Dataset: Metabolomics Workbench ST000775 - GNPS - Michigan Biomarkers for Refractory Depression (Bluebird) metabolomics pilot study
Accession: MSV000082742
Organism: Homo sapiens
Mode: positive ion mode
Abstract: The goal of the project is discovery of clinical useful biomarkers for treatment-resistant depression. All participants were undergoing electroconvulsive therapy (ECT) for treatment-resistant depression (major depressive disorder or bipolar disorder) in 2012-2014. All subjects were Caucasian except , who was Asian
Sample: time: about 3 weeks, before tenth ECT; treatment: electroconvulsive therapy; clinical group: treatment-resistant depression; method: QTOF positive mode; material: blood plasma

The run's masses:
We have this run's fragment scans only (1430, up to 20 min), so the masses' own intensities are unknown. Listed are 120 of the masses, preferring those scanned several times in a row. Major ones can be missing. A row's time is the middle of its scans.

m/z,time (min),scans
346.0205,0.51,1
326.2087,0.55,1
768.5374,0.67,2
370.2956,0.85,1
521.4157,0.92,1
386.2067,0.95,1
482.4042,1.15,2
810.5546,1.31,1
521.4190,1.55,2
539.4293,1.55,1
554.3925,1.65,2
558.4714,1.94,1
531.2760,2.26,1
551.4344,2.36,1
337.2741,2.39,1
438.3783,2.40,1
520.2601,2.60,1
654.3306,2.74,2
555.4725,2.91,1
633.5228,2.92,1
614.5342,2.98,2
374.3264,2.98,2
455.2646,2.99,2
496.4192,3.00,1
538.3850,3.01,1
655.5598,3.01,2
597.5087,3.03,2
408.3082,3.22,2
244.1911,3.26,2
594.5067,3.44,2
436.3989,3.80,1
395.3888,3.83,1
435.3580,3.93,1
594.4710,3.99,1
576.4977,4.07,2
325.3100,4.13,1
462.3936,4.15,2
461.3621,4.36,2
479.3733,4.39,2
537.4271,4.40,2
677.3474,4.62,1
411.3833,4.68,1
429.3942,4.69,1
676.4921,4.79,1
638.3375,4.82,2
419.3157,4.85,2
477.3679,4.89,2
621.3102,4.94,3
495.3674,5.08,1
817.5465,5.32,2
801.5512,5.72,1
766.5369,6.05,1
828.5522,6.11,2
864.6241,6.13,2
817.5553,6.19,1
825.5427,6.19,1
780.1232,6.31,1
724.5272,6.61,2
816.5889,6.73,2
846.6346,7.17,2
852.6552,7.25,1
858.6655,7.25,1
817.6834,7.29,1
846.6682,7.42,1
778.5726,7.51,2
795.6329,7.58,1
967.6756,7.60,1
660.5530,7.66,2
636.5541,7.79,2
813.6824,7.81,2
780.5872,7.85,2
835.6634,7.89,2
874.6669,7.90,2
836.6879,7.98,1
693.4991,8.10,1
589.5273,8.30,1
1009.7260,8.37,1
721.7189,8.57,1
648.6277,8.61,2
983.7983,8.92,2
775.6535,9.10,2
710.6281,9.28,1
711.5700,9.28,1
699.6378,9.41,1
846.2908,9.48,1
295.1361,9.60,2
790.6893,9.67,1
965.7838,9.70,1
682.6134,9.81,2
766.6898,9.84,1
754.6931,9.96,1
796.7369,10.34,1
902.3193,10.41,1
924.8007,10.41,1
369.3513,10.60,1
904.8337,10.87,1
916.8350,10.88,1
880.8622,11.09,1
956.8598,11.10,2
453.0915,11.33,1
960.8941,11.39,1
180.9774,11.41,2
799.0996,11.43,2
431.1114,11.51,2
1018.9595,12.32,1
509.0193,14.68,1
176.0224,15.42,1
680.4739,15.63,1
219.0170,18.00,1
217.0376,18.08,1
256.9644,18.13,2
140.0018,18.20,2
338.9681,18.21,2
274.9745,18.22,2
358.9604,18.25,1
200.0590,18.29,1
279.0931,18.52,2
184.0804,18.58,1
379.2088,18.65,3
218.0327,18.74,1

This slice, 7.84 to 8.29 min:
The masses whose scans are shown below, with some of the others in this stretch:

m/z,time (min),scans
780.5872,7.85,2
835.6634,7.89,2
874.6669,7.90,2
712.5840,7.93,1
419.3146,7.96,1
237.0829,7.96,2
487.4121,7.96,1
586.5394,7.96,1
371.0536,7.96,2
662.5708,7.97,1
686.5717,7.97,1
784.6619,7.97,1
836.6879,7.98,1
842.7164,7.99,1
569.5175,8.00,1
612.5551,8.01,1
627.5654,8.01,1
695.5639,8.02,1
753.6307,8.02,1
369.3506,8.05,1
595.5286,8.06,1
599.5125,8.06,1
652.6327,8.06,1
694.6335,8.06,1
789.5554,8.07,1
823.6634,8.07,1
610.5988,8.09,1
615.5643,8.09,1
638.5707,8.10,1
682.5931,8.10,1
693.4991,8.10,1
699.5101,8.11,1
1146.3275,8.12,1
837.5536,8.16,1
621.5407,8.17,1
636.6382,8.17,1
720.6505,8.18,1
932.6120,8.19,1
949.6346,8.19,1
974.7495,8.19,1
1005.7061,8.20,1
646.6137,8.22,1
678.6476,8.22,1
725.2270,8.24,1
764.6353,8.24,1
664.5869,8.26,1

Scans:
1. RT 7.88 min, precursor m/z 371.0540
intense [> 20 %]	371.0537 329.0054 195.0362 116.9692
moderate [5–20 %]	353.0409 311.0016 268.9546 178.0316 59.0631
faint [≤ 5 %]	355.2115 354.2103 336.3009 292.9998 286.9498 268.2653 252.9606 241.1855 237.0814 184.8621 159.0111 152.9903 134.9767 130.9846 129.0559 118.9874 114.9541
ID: Reads as metal adduct ion. Estimated probability 0.78.

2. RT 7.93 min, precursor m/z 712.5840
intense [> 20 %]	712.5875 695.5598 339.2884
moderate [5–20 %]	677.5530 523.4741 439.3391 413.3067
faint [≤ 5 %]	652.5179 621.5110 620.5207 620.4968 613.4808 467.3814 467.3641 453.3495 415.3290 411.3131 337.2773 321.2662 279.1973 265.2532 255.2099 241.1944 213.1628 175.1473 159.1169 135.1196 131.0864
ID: Peaks explained: 695.5598 C45H75O5+, 339.2884 C21H39O3+. Level 3: DG 18:1_24:6 | C45H74O5 | [M+NH4]+. Chain lengths come from the fragments; sn-positions and double-bond positions are open.

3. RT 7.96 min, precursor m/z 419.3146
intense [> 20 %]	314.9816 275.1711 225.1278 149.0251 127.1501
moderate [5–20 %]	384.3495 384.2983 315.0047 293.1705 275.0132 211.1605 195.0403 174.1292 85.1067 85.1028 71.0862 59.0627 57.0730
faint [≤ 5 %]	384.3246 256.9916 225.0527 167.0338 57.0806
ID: Fragments: 225.1278 C16H17O+, 71.0862 C5H11+. Likely formula C26H42O4 ([M+H]+, ion C26H43O4+). Some main peaks are unassigned, so the spectrum may be mixed.

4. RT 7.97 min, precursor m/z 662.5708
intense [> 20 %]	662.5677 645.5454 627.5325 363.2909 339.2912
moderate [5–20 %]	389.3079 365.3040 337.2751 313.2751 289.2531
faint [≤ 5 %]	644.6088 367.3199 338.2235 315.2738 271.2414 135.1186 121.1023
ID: Fragment formulas: 645.5454 C41H73O5+, 627.5325 C41H71O4+, 339.2912 C21H39O3+. diacylglycerol; DG 18:1_20:3; C41H72O5; [M+NH4]+.

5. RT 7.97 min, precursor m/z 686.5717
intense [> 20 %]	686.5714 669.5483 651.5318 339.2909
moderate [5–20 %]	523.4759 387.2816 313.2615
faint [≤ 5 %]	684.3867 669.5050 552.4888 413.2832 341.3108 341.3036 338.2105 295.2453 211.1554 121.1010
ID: Fragments: 669.5483 C43H73O5+, 523.4759 C33H63O4+, 339.2909 C21H39O3+. Ion formula probably C43H76NO5+.

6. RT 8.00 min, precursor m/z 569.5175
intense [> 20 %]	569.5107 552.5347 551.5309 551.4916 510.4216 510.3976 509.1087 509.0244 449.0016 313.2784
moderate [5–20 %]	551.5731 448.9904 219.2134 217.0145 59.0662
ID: Composition C35H69O5+; not identified further. A better scan would help confirm this. Some main peaks are unassigned, so the spectrum may be mixed.

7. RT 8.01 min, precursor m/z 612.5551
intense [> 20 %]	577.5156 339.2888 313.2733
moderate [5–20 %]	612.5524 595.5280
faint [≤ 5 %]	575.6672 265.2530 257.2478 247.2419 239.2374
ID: Fragments: 595.5280 C37H71O5+, 339.2888 C21H39O3+, 313.2733 C19H37O3+, 265.2530 C18H33O+. Lipid: DG 16:0_18:1 (C37H70O5, [M+NH4]+). Chain lengths come from the fragments; sn-positions and double-bond positions are open.

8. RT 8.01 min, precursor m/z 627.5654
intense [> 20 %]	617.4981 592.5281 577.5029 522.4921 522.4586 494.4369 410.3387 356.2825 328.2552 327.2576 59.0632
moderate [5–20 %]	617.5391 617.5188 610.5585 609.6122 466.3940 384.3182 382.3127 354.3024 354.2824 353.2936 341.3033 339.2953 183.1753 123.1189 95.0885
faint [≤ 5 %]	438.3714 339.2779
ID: Composition C37H75N2O5+; not identified further. Another ion of the same compound would help confirm this.

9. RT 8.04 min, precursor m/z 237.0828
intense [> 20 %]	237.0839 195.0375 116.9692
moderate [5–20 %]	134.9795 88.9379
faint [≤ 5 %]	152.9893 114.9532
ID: Reads as inorganic or metal-containing ion. Estimated probability 0.93.

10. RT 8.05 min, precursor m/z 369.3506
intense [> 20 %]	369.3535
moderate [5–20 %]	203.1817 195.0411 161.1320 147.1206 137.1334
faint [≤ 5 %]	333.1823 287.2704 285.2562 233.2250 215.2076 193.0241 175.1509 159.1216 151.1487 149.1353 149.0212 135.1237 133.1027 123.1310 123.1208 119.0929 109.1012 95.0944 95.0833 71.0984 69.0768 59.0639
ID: Assigned product ions: 161.1320 C12H17+, 151.1487 C11H19+, 137.1334 C10H17+, 133.1027 C10H13+, 109.1012 C8H13+. Ion formula probably C27H45+.

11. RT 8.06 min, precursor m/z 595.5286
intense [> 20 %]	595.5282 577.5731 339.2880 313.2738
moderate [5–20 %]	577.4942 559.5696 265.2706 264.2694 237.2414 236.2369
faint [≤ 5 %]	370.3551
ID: Elutes with scan 7, and the two masses fit one molecule, C37H70O5, as [M+NH4]+ there and [M+H]+ here. That would make the ion C37H71O5+.

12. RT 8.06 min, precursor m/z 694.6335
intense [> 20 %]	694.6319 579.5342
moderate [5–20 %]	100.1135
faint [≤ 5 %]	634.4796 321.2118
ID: Assigned product ions: 579.5342 C37H71O4+, 100.1135 C6H14N+. Ion formula probably C43H84NO5+. Estimated probability 0.70.

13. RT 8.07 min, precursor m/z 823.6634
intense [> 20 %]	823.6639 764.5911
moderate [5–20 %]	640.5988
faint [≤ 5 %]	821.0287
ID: [M+Na]+ of SM 41:1;O2, C46H93N2O6P. Estimated probability 0.95.

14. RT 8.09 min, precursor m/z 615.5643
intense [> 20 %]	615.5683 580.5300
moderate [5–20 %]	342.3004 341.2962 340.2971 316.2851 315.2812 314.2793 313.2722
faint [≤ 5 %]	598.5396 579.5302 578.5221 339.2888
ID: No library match. Formula candidates: C36H75N2O5+ 0.69. Assuming C36H75N2O5+: assigned product ions: 580.5300 C36H70NO4+, 342.3004 C20H40NO3+, 315.2812 C21H35N2+. Losses from the precursor: H2O + NH3 to 580.5300.

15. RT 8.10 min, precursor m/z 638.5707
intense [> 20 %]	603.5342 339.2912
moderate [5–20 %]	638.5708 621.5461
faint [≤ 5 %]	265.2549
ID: Assigned product ions: 621.5461 C39H73O5+, 603.5342 C39H71O4+, 339.2912 C21H39O3+. diacylglycerol; DG 18:1_18:1; C39H72O5; [M+NH4]+. Double-bond positions are not determined.

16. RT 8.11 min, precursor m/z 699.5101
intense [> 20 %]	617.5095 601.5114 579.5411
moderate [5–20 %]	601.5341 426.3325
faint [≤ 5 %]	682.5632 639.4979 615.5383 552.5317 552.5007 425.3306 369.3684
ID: Reads as inorganic or metal-containing ion. Estimated probability 0.80.

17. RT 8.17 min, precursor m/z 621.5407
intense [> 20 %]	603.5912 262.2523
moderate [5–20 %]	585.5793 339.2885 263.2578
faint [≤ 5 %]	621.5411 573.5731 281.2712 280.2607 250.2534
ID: Appears at about the same time as scan 15, and together they fit one molecule, C39H72O5, as [M+NH4]+ there and [M+H]+ here. The ion is then C39H73O5+.

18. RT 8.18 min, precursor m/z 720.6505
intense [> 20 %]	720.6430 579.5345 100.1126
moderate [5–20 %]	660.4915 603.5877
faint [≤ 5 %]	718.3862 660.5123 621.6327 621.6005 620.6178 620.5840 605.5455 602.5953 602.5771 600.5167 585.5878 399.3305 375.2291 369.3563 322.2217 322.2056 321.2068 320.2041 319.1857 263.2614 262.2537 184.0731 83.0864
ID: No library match. No confident formula. Fragments with one fitting formula: 100.1126 C6H14N+, 83.0864 C6H11+.

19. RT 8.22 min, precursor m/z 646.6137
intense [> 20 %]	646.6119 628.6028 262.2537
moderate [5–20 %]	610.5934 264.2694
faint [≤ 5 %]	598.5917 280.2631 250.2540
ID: Assigned product ions: 628.6028 C42H78NO2+, 264.2694 C18H34N+, 262.2537 C18H32N+. Likely formula C42H79NO3 ([M+H]+, ion C42H80NO3+). Estimated probability 0.99. Likely class: Sphingolipids.

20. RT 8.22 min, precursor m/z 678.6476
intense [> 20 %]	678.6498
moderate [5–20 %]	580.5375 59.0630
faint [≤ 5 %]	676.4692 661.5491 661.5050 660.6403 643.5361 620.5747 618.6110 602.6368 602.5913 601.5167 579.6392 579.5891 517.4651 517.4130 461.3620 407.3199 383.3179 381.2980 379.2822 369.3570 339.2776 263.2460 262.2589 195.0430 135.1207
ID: Reads as inorganic or metal-containing ion. A better scan would help confirm this. Estimated probability 0.59.

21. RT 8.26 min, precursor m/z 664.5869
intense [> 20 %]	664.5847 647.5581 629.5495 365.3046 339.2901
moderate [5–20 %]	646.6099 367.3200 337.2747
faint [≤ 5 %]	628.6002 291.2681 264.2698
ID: Fragments: 629.5495 C41H73O4+, 367.3200 C23H43O3+, 365.3046 C23H41O3+, 339.2901 C21H39O3+, 337.2747 C21H37O3+. [M+NH4]+ of DG 38:3, C41H74O5 (rule-based lipid annotation).

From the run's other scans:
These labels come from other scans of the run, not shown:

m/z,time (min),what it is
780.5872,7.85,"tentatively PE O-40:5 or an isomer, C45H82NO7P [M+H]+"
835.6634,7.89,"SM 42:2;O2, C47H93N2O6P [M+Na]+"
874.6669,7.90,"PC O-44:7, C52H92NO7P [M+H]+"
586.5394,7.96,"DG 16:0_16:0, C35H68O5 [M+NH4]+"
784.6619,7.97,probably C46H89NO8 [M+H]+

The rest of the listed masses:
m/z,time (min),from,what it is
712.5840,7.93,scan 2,"DG 18:1_24:6, C45H74O5 [M+NH4]+"
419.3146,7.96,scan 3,probably C26H42O4 [M+H]+ (the spectrum may be mixed)
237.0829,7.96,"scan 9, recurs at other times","probably an inorganic or metal-containing ion (perhaps background, or a peak's tail)"
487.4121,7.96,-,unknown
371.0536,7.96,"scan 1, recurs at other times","probably a metal adduct ion (perhaps background, or a peak's tail)"
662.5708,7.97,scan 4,"DG 18:1_20:3, C41H72O5 [M+NH4]+"
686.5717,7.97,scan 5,tentatively C43H76NO5+
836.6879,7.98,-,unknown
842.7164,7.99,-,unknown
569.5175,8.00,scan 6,probably C35H69O5+ (the spectrum may be mixed)
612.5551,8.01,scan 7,"DG 16:0_18:1, C37H70O5 [M+NH4]+"
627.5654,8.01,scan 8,probably C37H75N2O5+
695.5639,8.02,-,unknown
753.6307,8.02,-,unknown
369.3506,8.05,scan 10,tentatively C27H45+
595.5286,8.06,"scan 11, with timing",probably [M+H]+ of the molecule that gives 612.5551 (DG 16:0_18:1)
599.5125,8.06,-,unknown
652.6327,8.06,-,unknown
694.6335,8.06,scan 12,tentatively C43H84NO5+
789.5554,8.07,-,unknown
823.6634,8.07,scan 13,"SM 41:1;O2, C46H93N2O6P [M+Na]+"
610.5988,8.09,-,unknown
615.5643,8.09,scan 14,unknown
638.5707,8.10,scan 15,"DG 18:1_18:1, C39H72O5 [M+NH4]+"
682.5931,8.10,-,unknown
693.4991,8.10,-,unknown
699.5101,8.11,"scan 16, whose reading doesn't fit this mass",unknown
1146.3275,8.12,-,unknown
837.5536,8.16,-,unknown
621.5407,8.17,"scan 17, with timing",probably [M+H]+ of the molecule that gives 638.5707 (DG 18:1_18:1)
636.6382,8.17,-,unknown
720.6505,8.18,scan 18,unknown
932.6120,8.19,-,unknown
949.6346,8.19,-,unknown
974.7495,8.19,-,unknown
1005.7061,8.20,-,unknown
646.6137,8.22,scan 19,probably C42H79NO3 [M+H]+
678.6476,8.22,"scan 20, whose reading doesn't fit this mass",unknown
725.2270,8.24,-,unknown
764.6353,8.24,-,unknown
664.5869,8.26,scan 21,"DG 38:3, C41H74O5 [M+NH4]+"

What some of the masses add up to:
- At 8.01 min, 2 masses probably come from one molecule, DG 16:0_18:1 (C37H70O5): 612.5551 [M+NH4]+ and 595.5286 [M+H]+.
- At 8.10 min, 2 masses probably come from one molecule, DG 18:1_18:1 (C39H72O5): 638.5707 [M+NH4]+ and 621.5407 [M+H]+.